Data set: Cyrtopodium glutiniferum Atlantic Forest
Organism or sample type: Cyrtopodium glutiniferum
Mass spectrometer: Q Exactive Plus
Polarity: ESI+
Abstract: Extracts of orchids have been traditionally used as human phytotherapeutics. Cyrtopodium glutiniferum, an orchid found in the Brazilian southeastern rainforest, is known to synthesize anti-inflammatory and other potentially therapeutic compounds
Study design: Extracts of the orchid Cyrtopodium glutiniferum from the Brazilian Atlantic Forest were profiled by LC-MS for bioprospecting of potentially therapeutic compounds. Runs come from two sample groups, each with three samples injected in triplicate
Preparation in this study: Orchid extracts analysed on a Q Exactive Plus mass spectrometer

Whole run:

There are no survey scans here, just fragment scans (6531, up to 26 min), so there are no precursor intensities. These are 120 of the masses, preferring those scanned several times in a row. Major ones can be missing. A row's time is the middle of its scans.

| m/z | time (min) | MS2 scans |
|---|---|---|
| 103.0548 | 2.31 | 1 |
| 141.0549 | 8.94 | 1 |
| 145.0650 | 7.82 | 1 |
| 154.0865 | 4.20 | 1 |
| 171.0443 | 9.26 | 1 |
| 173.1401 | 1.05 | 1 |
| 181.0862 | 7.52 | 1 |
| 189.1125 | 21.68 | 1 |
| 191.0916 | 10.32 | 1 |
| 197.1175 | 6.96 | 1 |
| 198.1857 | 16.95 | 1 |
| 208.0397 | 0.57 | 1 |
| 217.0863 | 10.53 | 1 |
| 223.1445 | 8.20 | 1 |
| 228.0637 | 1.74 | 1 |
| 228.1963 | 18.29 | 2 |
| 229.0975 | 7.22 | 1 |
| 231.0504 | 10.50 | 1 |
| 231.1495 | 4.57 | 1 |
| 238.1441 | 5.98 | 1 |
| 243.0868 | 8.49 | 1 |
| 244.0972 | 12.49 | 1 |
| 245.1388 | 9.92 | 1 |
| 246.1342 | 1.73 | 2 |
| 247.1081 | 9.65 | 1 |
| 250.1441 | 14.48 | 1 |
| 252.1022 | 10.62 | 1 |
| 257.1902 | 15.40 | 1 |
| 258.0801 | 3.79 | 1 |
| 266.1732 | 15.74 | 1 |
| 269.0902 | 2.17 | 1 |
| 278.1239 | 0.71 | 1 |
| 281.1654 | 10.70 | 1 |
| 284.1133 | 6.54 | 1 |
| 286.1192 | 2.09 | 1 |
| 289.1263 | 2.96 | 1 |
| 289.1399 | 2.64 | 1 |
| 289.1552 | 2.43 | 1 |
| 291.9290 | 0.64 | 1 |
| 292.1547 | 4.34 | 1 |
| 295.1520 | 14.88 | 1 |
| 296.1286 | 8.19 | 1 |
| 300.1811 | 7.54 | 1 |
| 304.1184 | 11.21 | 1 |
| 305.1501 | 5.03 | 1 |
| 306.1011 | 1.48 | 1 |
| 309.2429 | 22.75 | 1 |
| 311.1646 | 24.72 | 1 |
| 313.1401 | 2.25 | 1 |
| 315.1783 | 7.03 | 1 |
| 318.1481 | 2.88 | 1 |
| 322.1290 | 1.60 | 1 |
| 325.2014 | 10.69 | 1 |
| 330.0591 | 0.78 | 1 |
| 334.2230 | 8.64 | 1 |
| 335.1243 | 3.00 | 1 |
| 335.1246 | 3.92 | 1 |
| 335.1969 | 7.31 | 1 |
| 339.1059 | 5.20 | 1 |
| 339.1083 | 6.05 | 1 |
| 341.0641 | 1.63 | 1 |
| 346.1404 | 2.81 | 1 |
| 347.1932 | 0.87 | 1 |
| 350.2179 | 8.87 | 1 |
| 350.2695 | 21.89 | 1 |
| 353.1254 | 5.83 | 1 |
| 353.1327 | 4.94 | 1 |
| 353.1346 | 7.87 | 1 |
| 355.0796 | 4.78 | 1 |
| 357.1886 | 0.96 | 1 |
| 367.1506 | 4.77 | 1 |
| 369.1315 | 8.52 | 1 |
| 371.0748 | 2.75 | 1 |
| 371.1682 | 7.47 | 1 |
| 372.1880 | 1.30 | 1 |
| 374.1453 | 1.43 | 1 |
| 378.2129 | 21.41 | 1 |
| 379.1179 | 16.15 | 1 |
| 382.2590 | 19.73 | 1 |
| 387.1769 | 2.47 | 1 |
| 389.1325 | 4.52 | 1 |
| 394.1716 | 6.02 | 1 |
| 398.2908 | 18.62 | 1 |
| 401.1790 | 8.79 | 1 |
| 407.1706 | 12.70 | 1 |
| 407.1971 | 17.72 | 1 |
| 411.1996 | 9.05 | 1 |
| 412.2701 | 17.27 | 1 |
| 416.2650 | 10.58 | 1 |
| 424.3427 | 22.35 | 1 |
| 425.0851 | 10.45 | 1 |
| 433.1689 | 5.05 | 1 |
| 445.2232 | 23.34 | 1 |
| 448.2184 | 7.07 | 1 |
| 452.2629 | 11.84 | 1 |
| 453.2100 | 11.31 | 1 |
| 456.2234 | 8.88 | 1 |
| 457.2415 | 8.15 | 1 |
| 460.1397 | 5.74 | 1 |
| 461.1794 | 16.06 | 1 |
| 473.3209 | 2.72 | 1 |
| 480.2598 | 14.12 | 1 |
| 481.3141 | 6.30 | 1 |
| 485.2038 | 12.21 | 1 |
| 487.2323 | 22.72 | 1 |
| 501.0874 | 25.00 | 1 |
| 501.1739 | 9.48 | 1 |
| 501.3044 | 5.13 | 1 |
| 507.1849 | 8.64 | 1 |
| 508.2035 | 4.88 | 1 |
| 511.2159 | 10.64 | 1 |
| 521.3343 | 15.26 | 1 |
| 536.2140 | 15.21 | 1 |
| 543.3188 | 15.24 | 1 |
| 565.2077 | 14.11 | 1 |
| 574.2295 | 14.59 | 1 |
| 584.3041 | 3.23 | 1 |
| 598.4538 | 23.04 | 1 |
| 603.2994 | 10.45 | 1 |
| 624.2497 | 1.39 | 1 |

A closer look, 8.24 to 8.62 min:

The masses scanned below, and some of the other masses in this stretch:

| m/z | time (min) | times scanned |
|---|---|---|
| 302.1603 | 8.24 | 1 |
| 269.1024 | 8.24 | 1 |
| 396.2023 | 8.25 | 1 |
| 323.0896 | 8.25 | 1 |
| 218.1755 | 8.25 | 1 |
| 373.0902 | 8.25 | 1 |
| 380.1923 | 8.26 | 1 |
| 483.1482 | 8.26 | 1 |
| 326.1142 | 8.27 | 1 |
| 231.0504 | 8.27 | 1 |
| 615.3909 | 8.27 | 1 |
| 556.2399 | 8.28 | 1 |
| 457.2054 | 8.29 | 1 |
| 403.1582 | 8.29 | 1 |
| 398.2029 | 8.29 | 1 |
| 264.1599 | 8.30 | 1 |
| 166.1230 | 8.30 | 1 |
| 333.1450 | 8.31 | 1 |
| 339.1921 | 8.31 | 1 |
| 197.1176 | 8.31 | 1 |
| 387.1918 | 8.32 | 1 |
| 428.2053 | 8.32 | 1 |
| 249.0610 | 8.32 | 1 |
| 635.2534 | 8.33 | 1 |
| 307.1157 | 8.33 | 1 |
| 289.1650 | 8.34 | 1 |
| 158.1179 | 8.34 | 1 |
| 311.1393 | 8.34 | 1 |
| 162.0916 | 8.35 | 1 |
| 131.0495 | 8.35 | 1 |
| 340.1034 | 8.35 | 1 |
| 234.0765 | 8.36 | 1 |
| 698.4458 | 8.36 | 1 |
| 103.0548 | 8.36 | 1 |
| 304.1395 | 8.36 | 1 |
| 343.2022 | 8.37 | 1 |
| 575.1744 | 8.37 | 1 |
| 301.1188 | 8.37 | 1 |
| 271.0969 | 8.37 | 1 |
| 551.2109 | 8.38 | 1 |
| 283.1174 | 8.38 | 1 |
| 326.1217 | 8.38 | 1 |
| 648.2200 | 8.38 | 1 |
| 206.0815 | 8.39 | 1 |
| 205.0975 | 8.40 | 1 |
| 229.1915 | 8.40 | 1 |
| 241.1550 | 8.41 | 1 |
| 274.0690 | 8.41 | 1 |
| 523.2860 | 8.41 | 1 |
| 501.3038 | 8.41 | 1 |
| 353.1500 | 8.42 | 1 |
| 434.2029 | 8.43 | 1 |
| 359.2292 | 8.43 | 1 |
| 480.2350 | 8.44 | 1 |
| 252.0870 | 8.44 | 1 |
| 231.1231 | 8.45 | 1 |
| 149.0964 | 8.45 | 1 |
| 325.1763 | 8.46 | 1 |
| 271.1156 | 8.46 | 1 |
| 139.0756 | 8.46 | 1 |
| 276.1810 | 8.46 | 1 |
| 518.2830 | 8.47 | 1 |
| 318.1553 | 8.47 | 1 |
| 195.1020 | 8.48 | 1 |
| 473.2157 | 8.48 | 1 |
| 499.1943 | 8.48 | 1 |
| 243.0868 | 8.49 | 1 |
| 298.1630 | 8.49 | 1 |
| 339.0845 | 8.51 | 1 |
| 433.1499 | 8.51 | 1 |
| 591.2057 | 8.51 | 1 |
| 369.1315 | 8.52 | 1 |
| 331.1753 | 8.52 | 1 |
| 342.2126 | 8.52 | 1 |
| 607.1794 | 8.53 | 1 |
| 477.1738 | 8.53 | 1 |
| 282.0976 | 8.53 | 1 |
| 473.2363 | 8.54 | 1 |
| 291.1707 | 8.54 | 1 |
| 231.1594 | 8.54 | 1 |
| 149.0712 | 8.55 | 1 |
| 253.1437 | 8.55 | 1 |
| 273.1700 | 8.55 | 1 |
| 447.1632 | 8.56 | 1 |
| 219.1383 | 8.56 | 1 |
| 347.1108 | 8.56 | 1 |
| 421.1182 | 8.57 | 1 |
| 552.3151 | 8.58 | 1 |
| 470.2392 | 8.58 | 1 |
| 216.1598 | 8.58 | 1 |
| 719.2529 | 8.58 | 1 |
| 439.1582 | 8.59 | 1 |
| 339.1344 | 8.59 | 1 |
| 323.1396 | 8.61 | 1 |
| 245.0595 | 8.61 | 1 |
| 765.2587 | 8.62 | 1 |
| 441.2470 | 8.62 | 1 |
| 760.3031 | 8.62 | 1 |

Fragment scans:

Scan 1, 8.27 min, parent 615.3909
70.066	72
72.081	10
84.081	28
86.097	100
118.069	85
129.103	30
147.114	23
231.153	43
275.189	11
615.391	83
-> Low-mass fragments fit 147.114 C6H15N2O2+, 129.103 C6H13N2O+, 86.097 C5H12N+, 84.081 C5H10N+, 72.081 C4H10N+.

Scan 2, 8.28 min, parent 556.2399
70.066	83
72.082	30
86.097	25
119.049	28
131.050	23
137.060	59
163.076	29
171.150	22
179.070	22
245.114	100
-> Composition C26H38NO12+; not identified further.
Annotated peaks: 179.070 C10H11O3+; 163.076 C10H11O2+; 137.060 C8H9O2+; 131.050 C9H7O+; 119.049 C8H7O+

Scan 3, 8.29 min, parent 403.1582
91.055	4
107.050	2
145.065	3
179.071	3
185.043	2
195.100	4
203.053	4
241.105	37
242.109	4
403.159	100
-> Ion C16H28NaO10+, likely [M+Na]+ of C16H28O10; structure open.
Annotated peaks: 403.159 C16H28NaO10+ precursor; 241.105 C10H18NaO5+; 203.053 C6H12NaO6+; 195.100 C9H16NaO3+; 185.043 C6H10NaO5+; 179.071 C10H11O3+; 145.065 C10H9O+; 107.050 C7H7O+; 91.055 C7H7+

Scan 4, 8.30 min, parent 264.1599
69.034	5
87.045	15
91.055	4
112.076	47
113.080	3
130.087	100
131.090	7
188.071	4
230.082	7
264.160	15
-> Ion C15H22NO3+, likely [M+H]+ of C15H21NO3; structure open.
Annotated peaks: 264.160 C15H22NO3+ precursor; 130.087 C6H12NO2+; 112.076 C6H10NO+; 87.045 C4H7O2+; 69.034 C4H5O+

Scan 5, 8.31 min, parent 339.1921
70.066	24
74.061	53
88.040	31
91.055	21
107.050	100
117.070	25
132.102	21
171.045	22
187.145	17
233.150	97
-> Ion C17H27N2O5+, likely [M+H]+ of C17H26N2O5; structure open. Class: Carboxylic acids and derivatives.
Annotated peaks: 233.150 C10H21N2O4+; 187.145 C9H19N2O2+; 171.045 C11H7O2+; 132.102 C6H14NO2+; 117.070 C9H9+; 107.050 C7H7O+; 91.055 C7H7+; 88.040 C3H6NO2+; 74.061 C3H8NO+; 70.066 C4H8N+

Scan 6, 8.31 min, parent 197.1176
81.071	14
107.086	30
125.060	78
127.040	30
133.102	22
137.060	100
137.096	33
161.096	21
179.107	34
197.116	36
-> Composition C11H17O3+; not identified further.
Annotated peaks: 197.116 C11H17O3+ precursor; 179.107 C11H15O2+ loss of H2O; 161.096 C11H13O+ loss of 2 H2O; 137.096 C9H13O+ loss of C2H4O2; 137.060 C8H9O2+ loss of C3H8O; 133.102 C10H13+ loss of CH2O2 + H2O; 127.040 C6H7O3+ loss of C5H10; 125.060 C7H9O2+ loss of C4H8O; 107.086 C8H11+ loss of C3H6O3; 81.071 C6H9+

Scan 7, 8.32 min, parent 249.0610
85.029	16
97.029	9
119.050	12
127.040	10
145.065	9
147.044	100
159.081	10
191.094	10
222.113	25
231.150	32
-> Composition C9H13O8+; not identified further. A better scan would help confirm this. Much of the strong signal is not assigned to this ion.

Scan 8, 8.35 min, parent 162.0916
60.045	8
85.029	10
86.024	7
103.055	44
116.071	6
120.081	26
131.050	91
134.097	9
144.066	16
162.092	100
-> Composition C10H12NO+; not identified further.
Annotated peaks: 162.092 C10H12NO+ precursor; 134.097 C9H12N+ loss of CO; 131.050 C9H7O+ loss of CH5N; 120.081 C8H10N+ loss of C2H2O; 103.055 C8H7+ loss of C2H5NO; 60.045 C2H6NO+

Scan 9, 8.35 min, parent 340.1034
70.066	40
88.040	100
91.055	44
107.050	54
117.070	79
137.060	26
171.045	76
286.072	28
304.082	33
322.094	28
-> Ion C15H18NO8+, likely [M+H]+ of C15H17NO8; structure open.
Annotated peaks: 322.094 C15H16NO7+ loss of H2O; 304.082 C15H14NO6+ loss of 2 H2O; 286.072 C15H12NO5+ loss of 3 H2O; 171.045 C11H7O2+; 137.060 C8H9O2+; 117.070 C9H9+; 107.050 C7H7O+; 91.055 C7H7+; 88.040 C3H6NO2+; 70.066 C4H8N+

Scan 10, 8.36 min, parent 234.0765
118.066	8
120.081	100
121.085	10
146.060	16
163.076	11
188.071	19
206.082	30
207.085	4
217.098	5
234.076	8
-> Composition C12H12NO4+; not identified further.
Annotated peaks: 234.076 C12H12NO4+ precursor; 206.082 C11H12NO3+ loss of CO; 188.071 C11H10NO2+ loss of CH2O2; 163.076 C10H11O2+ loss of C2HNO2; 146.060 C9H8NO+ loss of C3H4O3; 120.081 C8H10N+; 118.066 C8H8N+

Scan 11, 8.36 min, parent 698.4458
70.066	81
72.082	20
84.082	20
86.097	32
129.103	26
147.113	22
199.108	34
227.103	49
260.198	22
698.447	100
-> Ion C33H60N7O9+, likely [M+H]+ of C33H59N7O9; structure open.
Annotated peaks: 698.447 C33H60N7O9+ precursor; 260.198 C12H26N3O3+; 227.103 C10H15N2O4+; 199.108 C9H15N2O3+; 147.113 C6H15N2O2+; 129.103 C6H13N2O+; 86.097 C5H12N+; 84.082 C5H10N+; 72.082 C4H10N+; 70.066 C4H8N+

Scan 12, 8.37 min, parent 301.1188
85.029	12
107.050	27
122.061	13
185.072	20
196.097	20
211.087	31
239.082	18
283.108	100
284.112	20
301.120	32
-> Ion C16H17N2O4+, likely [M+H]+ of C16H16N2O4; structure open. Class: Harmala alkaloids.
Annotated peaks: 301.120 C16H17N2O4+ precursor; 283.108 C16H15N2O3+ loss of H2O; 239.082 C14H11N2O2+ loss of C2H6O2; 211.087 C13H11N2O+ loss of C3H6O3; 196.097 C10H14NO3+; 185.072 C11H9N2O+; 122.061 C7H8NO+; 107.050 C7H7O+; 85.029 C4H5O2+
Ranked candidates for C16H16N2O4 [M+H]+: 3,4,5-trihydroxy-1-(9H-pyrido[3,4-b]indol-1-yl)pentan-1-one, O=C(CC(O)C(O)CO)c1nccc2c1[nH]c1ccccc12 0.56; 3,4,5-trihydroxy-2-(9H-pyrido[3,4-b]indol-1-yl)pentanal, O=CC(c1nccc2c1[nH]c1ccccc12)C(O)C(O)CO 0.03; not listed 0.41

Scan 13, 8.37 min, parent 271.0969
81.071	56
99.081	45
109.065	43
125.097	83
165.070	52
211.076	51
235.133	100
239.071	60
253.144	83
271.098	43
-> Ion formula probably C16H15O4+.
Annotated peaks: 271.098 C16H15O4+ precursor; 239.071 C15H11O3+ loss of CH4O; 211.076 C14H11O2+ loss of C2H4O2; 165.070 C13H9+; 109.065 C7H9O+; 81.071 C6H9+

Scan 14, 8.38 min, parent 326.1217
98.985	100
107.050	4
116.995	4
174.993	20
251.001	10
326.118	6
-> Ion C13H21NNaO7+, likely [M+Na]+ of C13H21NO7; structure open. Class: Carboxylic acids and derivatives. This ion alone may not settle the call.

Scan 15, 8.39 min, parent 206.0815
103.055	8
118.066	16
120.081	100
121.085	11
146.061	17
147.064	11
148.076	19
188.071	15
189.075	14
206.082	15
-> Composition C11H12NO3+; not identified further.
Annotated peaks: 206.082 C11H12NO3+ precursor; 188.071 C11H10NO2+ loss of H2O; 148.076 C9H10NO+ loss of C2H2O2; 146.061 C9H8NO+ loss of C2H4O2; 120.081 C8H10N+ loss of C3H2O3; 118.066 C8H8N+ loss of C3H4O3; 103.055 C8H7+

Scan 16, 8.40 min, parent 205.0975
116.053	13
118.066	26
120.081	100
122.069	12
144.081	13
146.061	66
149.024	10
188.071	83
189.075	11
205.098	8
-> Composition C11H13N2O2+; not identified further.
Annotated peaks: 205.098 C11H13N2O2+ precursor; 188.071 C11H10NO2+ loss of NH3; 146.061 C9H8NO+ loss of C2H5NO; 144.081 C10H10N+ loss of CH3NO2; 120.081 C8H10N+ loss of C3H3NO2; 118.066 C8H8N+ loss of C3H5NO2

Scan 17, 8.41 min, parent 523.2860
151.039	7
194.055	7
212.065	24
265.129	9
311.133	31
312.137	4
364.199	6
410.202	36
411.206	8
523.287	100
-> Ion C22H40N6NaO7+, likely [M+Na]+ of C22H40N6O7; structure open. This ion alone may not settle the call.
Annotated peaks: 523.287 C22H40N6NaO7+ precursor; 410.202 C16H29N5NaO6+; 212.065 C6H11N3NaO4+; 194.055 C6H9N3NaO3+; 151.039 C8H7O3+

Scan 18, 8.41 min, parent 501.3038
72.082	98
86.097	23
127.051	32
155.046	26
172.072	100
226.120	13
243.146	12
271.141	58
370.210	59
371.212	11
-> Appears at about the same time as scan 17, and together they fit one molecule, C22H40N6O7, as [M+Na]+ there and [M+H]+ here. So this ion is probably C22H41N6O7+.
Annotated peaks: 370.210 C16H28N5O5+; 271.141 C11H19N4O4+; 243.146 C10H19N4O3+; 226.120 C10H16N3O3+; 172.072 C6H10N3O3+; 155.046 C6H7N2O3+; 127.051 C5H7N2O2+; 86.097 C5H12N+; 72.082 C4H10N+
Ranked candidates for C22H40N6O7 [M+H]+: CC(C)CC(NC(=O)C(NC(=O)C(NC(=O)C(CC(N)=O)NC(=O)CN)C(C)C)C(C)C)C(=O)O (in silico) 0.08; CCC(C)C(NC(=O)C(NC(=O)C(NC(=O)C(CC(N)=O)NC(=O)CN)C(C)C)C(C)C)C(=O)O (in silico) 0.04; not listed 0.88

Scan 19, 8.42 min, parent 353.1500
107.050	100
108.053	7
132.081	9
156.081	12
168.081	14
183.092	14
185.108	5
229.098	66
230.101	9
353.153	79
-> Formula only (level 4): C20H20N2O4, [M+H]+.
Annotated peaks: 353.153 C20H21N2O4+ precursor; 229.098 C13H13N2O2+; 185.108 C12H13N2+; 183.092 C12H11N2+; 168.081 C12H10N+; 156.081 C11H10N+; 132.081 C9H10N+; 107.050 C7H7O+

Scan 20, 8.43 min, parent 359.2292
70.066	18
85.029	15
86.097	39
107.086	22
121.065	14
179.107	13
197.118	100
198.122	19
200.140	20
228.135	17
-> Tentative formulas, best first: C16H31N4O5+ 0.36. Low-mass fragments fit 121.065 C8H9O+, 107.086 C8H11+, 86.097 C5H12N+, 85.029 C4H5O2+, 70.066 C4H8N+.

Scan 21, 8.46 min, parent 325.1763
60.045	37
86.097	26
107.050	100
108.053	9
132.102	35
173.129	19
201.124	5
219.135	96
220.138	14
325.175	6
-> Ion C16H25N2O5+, likely [M+H]+ of C16H24N2O5; structure open. Class: Carboxylic acids and derivatives.
Annotated peaks: 325.175 C16H25N2O5+ precursor; 219.135 C9H19N2O4+; 201.124 C9H17N2O3+; 173.129 C8H17N2O2+; 132.102 C6H14NO2+; 107.050 C7H7O+; 86.097 C5H12N+; 60.045 C2H6NO+

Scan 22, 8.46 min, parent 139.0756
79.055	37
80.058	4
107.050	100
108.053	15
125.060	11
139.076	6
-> Ion C8H11O2+, likely [M+H]+ of C8H10O2; structure open.
Annotated peaks: 139.076 C8H11O2+ precursor; 125.060 C7H9O2+ loss of CH2; 107.050 C7H7O+ loss of CH4O; 79.055 C6H7+ loss of C2H4O2
Ranked candidates for C8H10O2 [M+H]+: Creosol, COc1cc(C)ccc1O 0.40; 2-Methoxy-5-methylphenol, COc1ccc(C)cc1O 0.09; 2-methoxy-6-methylphenol, COc1cccc(C)c1O 0.04; 6-methoxy-5-methylcyclohexa-2,4-dien-1-one, COC1C(=O)C=CC=C1C 0.04; not listed 0.43

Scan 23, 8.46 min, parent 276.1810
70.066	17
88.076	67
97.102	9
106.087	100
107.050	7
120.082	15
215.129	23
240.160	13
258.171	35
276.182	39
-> Ion C13H26NO5+, likely [M+H]+ of C13H25NO5; structure open.
Annotated peaks: 276.182 C13H26NO5+ precursor; 258.171 C13H24NO4+ loss of H2O; 215.129 C11H19O4+ loss of C2H7NO; 120.082 C8H10N+; 107.050 C7H7O+; 106.087 C4H12NO2+; 97.102 C7H13+; 88.076 C4H10NO+; 70.066 C4H8N+
Ranked candidates for C13H25NO5 [M+H]+: O=C(O)CCCCCCCC(=O)OCCNCCO (in silico) 0.19; O=C(O)CCCCCCCC(=O)N(CCO)CCO (in silico) 0.05; not listed 0.76

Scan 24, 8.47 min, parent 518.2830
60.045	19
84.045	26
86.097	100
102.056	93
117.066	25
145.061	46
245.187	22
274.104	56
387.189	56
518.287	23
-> Ion C22H40N5O9+, likely [M+H]+ of C22H39N5O9; structure open.
Annotated peaks: 518.287 C22H40N5O9+ precursor; 387.189 C16H27N4O7+; 274.104 C10H16N3O6+; 245.187 C12H25N2O3+; 145.061 C5H9N2O3+; 117.066 C4H9N2O2+; 102.056 C4H8NO2+; 86.097 C5H12N+; 84.045 C4H6NO+; 60.045 C2H6NO+

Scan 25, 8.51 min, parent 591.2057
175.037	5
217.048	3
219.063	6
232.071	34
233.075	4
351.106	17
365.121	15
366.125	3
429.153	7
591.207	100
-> Tentatively Citrusin B, COc1cc(C(O)C(CO)Oc2c(OC)cc(C=CCO)cc2OC)ccc1OC1OC(CO)C(O)C(O)C1O or a related isomer (C27H36O13, [M+Na]+). Class: Lignan glycosides.
Annotated peaks: 591.207 C27H36NaO13+ precursor; 351.106 C15H20NaO8+; 232.071 C11H13NaO4+•; 219.063 C10H12NaO4+; 217.048 C10H10NaO4+; 175.037 C8H8NaO3+

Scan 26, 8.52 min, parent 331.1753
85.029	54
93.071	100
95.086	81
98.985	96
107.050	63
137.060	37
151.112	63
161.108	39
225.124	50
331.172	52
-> Mass differences fit C6H12O6 to 151.112. Low-mass fragments fit 161.108 C10H13N2+, 151.112 C10H15O+, 137.060 C8H9O2+, 107.050 C7H7O+, 95.086 C7H11+, 93.071 C7H9+, 85.029 C4H5O2+.

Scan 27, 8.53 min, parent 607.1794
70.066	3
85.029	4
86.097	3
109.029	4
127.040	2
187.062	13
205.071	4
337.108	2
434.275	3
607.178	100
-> Elutes with scan 25, and together they fit one molecule, C27H36O13, as [M+Na]+ there and [M+K]+ here. Without that clue: Low-mass fragments fit 127.040 C6H7O3+, 109.029 C6H5O2+, 86.097 C5H12N+, 85.029 C4H5O2+, 70.066 C4H8N+.

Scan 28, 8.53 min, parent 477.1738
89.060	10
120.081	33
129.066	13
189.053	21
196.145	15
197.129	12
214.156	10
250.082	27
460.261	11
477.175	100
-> Low-mass fragments fit 129.066 C5H9N2O2+, 120.081 C8H10N+, 89.060 C4H9O2+.

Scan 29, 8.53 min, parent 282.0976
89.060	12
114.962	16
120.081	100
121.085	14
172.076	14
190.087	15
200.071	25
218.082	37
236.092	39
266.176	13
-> Ion C13H16NO6+, likely [M+H]+ of C13H15NO6; structure open.
Annotated peaks: 236.092 C12H14NO4+ loss of CH2O2; 218.082 C12H12NO3+ loss of CH2O2 + H2O; 200.071 C12H10NO2+; 190.087 C11H12NO2+ loss of C2H4O4; 172.076 C11H10NO+; 120.081 C8H10N+; 89.060 C4H9O2+
Ranked candidates for C13H15NO6 [M+H]+: O=C(O)CC(O)C(=O)NC(Cc1ccccc1)C(=O)O (in silico) 0.15; O=C(CC(O)C(=O)O)NC(Cc1ccccc1)C(=O)O (in silico) 0.07; not listed 0.78

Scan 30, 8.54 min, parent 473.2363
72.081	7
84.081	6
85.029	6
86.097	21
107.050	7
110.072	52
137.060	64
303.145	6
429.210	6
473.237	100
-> Low-mass fragments fit 110.072 C5H8N3+, 107.050 C7H7O+, 86.097 C5H12N+, 85.029 C4H5O2+, 84.081 C5H10N+, 72.081 C4H10N+.

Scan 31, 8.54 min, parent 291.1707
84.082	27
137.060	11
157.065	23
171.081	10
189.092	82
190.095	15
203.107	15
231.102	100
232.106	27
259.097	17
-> Tentative formulas, best first: C16H23N2O3+ 0.49. Low-mass fragments fit 84.082 C5H10N+.

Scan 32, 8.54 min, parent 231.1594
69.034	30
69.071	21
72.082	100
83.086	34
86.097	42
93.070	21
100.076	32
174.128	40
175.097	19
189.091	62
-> Mass differences fit C4H8 to 175.097. Low-mass fragments fit 174.128 C12H16N+, 86.097 C5H12N+, 83.086 C6H11+, 72.082 C4H10N+, 69.071 C5H9+, 69.034 C4H5O+.

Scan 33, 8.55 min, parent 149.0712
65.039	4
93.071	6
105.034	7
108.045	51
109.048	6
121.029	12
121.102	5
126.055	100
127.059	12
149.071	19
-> Ion formula probably C8H9N2O+.

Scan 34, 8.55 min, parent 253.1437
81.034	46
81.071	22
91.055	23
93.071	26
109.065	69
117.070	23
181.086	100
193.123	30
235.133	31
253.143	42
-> Composition C14H21O4+; not identified further.
Annotated peaks: 253.143 C14H21O4+ precursor; 193.123 C12H17O2+ loss of C2H4O2; 181.086 C10H13O3+ loss of C4H8O; 117.070 C9H9+; 109.065 C7H9O+; 93.071 C7H9+; 91.055 C7H7+; 81.071 C6H9+; 81.034 C5H5O+

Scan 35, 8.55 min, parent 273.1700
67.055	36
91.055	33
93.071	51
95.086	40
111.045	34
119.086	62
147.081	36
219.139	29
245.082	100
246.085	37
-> Ion C14H25O5+, likely [M+H]+ of C14H24O5; structure open.
Annotated peaks: 219.139 C14H19O2+ loss of 3 H2O; 147.081 C10H11O+; 119.086 C9H11+; 111.045 C6H7O2+; 95.086 C7H11+; 93.071 C7H9+; 91.055 C7H7+; 67.055 C5H7+

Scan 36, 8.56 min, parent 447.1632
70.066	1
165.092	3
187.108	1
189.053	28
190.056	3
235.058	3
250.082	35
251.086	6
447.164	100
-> [M+Na]+ of C21H28O9; best candidate, uncertain: COc1cc(C(O)C(CO)Oc2c(OC)cc(CC(O)CO)cc2OC)ccc1O. Class: Dibenzylbutane lignans.
Annotated peaks: 447.164 C21H28NaO9+ precursor; 250.082 C11H15NaO5+•; 235.058 C10H12NaO5+; 189.053 C9H10NaO3+; 165.092 C10H13O2+
Ranked candidates for C21H28O9 [M+Na]+: COc1cc(C(O)C(CO)Oc2c(OC)cc(CC(O)CO)cc2OC)ccc1O 0.66; COc1cc(C(O)C(CO)Oc2c(OC)cc(C(C)O)cc2OC)cc(OC)c1O 0.07; not listed 0.27

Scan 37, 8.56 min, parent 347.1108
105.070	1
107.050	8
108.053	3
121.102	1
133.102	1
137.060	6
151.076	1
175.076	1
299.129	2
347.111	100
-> Low-mass fragments fit 133.102 C10H13+, 121.102 C9H13+, 107.050 C7H7O+, 105.070 C8H9+.

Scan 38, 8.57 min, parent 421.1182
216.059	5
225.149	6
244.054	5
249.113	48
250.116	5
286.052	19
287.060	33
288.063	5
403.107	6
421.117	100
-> No annotation.

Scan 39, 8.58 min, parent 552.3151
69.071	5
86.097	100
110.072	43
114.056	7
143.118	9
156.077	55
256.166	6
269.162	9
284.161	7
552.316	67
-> Composition C25H42N7O7+; not identified further. Class: Polypeptides.
Annotated peaks: 552.316 C25H42N7O7+ precursor; 284.161 C13H22N3O4+; 256.166 C12H22N3O3+; 156.077 C6H10N3O2+; 143.118 C7H15N2O+; 114.056 C5H8NO2+; 110.072 C5H8N3+; 86.097 C5H12N+; 69.071 C5H9+

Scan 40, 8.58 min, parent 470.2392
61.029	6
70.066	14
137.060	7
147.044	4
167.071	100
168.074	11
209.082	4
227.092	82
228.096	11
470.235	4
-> Ion C23H36NO9+, likely [M+NH4]+ of C23H32O9; structure open.
Annotated peaks: 227.092 C11H15O5+; 167.071 C9H11O3+; 137.060 C8H9O2+; 61.029 C2H5O2+

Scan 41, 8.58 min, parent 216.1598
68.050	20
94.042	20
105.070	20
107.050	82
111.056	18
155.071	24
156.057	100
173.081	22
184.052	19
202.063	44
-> Ion C11H22NO3+, likely [M+H]+ of C11H21NO3; structure open. Much of the strong signal is not assigned to this ion.

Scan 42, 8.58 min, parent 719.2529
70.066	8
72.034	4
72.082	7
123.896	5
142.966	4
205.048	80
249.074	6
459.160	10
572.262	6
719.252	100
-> Low-mass fragments fit 72.082 C4H10N+, 70.066 C4H8N+.

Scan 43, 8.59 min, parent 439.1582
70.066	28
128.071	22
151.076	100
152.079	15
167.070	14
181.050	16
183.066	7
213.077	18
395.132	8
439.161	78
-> Low-mass fragments fit 128.071 C6H10NO2+, 70.066 C4H8N+.

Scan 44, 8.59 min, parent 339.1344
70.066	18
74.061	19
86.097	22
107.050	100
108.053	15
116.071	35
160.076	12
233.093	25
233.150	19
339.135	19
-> Ion formula probably C19H19N2O4+.
Annotated peaks: 339.135 C19H19N2O4+ precursor; 233.093 C12H13N2O3+; 160.076 C10H10NO+; 116.071 C5H10NO2+; 107.050 C7H7O+; 86.097 C5H12N+; 74.061 C3H8NO+; 70.066 C4H8N+

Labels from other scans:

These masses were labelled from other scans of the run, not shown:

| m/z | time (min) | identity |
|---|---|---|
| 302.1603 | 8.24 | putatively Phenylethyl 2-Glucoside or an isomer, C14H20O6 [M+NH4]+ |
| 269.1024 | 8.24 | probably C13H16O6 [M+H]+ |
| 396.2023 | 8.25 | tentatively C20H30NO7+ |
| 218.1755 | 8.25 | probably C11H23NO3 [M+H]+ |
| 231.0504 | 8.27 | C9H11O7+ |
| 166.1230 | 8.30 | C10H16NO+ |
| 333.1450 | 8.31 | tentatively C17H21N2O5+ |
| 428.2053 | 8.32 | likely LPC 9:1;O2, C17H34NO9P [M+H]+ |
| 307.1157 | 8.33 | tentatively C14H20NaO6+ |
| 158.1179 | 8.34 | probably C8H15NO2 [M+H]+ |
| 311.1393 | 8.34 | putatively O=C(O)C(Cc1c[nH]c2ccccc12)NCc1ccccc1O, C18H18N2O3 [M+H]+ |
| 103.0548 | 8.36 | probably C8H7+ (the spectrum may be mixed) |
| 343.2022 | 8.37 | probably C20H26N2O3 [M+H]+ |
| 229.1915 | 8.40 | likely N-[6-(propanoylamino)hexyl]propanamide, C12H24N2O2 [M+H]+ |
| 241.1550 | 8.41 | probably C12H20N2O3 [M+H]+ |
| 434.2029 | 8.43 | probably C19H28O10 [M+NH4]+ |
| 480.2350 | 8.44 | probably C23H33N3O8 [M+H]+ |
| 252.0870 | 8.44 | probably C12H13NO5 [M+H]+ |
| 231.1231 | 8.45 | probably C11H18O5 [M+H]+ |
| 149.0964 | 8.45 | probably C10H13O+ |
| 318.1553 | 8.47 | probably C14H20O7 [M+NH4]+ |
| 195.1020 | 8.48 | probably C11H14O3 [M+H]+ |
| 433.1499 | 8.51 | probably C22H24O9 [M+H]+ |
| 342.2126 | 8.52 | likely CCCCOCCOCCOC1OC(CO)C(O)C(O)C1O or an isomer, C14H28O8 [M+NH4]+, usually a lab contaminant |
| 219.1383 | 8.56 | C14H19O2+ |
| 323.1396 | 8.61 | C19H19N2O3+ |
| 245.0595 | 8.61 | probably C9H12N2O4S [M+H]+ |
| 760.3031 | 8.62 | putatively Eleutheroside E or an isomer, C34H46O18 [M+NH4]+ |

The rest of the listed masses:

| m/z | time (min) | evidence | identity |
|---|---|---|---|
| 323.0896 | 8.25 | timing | probably [M+K]+ of the molecule that gives 302.1603 (putatively Phenylethyl 2-Glucoside or an isomer) |
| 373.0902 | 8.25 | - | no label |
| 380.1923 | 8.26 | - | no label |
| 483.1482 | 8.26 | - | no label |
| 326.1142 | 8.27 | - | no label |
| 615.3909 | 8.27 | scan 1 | no label |
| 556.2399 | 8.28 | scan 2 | C26H38NO12+ |
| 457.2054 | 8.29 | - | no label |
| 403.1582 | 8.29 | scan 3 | probably C16H28O10 [M+Na]+ |
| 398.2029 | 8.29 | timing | probably [M+NH4]+ of the molecule that gives 403.1582 (C16H28O10) |
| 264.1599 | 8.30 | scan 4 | probably C15H21NO3 [M+H]+ |
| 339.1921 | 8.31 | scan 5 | probably C17H26N2O5 [M+H]+ |
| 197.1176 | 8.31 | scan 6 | C11H17O3+ |
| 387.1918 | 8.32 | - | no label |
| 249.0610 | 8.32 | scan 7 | probably C9H13O8+ (the spectrum may be mixed) |
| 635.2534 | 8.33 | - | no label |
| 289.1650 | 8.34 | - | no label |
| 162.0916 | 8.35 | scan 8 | C10H12NO+ |
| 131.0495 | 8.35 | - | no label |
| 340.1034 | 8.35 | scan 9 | probably C15H17NO8 [M+H]+ |
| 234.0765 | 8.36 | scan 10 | C12H12NO4+ |
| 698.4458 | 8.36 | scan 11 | probably C33H59N7O9 [M+H]+ |
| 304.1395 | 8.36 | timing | probably [M+H]+ of the molecule that gives 326.1217 (C13H21NO7) |
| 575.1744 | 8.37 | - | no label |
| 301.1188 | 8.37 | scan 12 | probably C16H16N2O4 [M+H]+ |
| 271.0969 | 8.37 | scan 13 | tentatively C16H15O4+ |
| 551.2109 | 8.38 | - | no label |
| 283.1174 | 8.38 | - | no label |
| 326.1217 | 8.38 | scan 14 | probably C13H21NO7 [M+Na]+ |
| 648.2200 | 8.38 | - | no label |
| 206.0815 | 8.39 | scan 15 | C11H12NO3+ |
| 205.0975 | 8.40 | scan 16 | C11H13N2O2+ |
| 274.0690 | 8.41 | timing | probably [M+Na]+ of the molecule that gives 252.0870 (C12H13NO5) |
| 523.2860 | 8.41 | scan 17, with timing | probably [M+Na]+ of the molecule that gives 501.3038 (C22H40N6O7) |
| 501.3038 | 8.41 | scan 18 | probably C22H40N6O7 [M+H]+ |
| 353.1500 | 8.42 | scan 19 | probably C20H20N2O4 [M+H]+ |
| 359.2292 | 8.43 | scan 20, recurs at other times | no label (perhaps background, or a peak's tail) |
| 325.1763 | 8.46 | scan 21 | probably C16H24N2O5 [M+H]+ |
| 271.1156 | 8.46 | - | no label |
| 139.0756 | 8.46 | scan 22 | probably C8H10O2 [M+H]+ |
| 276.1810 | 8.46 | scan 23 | probably C13H25NO5 [M+H]+ |
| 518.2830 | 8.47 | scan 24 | probably C22H39N5O9 [M+H]+ |
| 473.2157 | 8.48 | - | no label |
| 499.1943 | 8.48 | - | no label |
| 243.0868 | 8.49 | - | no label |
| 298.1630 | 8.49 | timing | probably [M+Na]+ of the molecule that gives 276.1810 (C13H25NO5) |
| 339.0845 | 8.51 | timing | probably [M+K]+ of the molecule that gives 318.1553 (C14H20O7) |
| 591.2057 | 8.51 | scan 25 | tentatively Citrusin B or an isomer, C27H36O13 [M+Na]+ |
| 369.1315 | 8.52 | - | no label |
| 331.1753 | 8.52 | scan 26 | no label |
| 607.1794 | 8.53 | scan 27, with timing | probably [M+K]+ of the molecule that gives 591.2057 (tentatively Citrusin B or an isomer) |
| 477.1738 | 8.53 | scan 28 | no label |
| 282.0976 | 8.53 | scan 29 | probably C13H15NO6 [M+H]+ |
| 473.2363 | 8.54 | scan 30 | no label |
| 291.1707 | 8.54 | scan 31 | no label |
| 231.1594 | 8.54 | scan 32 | no label |
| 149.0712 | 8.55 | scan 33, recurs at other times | tentatively C8H9N2O+ (perhaps background, or a peak's tail) |
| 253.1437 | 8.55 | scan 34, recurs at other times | C14H21O4+ (perhaps background, or a peak's tail) |
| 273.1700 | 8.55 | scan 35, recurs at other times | probably C14H24O5 [M+H]+ (perhaps background, or a peak's tail) |
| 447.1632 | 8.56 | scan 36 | tentatively COc1cc(C(O)C(CO)Oc2c(OC)cc(CC(O)CO)cc2OC)ccc1O, C21H28O9 [M+Na]+ |
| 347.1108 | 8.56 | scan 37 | no label |
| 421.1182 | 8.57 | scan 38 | no label |
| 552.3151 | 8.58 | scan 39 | C25H42N7O7+ |
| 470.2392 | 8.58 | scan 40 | probably C23H32O9 [M+NH4]+ |
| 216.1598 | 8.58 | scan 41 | probably C11H21NO3 [M+H]+ (the spectrum may be mixed) |
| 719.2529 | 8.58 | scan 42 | no label |
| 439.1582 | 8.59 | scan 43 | no label |
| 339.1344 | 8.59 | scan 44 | tentatively C19H19N2O4+ |
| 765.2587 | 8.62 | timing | probably [M+Na]+ of the molecule that gives 760.3031 (putatively Eleutheroside E or an isomer) |
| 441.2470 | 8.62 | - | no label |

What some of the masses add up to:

- At 8.24 min, 2 masses probably come from one molecule, putatively Phenylethyl 2-Glucoside or an isomer (C14H20O6): 302.1603 [M+NH4]+ and 323.0896 [M+K]+.
- At 8.29 min, 2 masses probably come from one molecule, C16H28O10: 403.1582 [M+Na]+ and 398.2029 [M+NH4]+.
- At 8.38 min, 2 masses probably come from one molecule, C13H21NO7: 326.1217 [M+Na]+ and 304.1395 [M+H]+.
- At 8.41 min, 2 masses probably come from one molecule, C22H40N6O7: 501.3038 [M+H]+ and 523.2860 [M+Na]+.
- At 8.44 min, 2 masses probably come from one molecule, C12H13NO5: 252.0870 [M+H]+ and 274.0690 [M+Na]+.
- At 8.46 min, 2 masses probably come from one molecule, C13H25NO5: 276.1810 [M+H]+ and 298.1630 [M+Na]+.
- At 8.47 min, 2 masses probably come from one molecule, C14H20O7: 318.1553 [M+NH4]+ and 339.0845 [M+K]+.
- At 8.51 min, 2 masses probably come from one molecule, tentatively Citrusin B or an isomer (C27H36O13): 591.2057 [M+Na]+ and 607.1794 [M+K]+.
- At 8.62 min, 2 masses probably come from one molecule, putatively Eleutheroside E or an isomer (C34H46O18): 760.3031 [M+NH4]+ and 765.2587 [M+Na]+.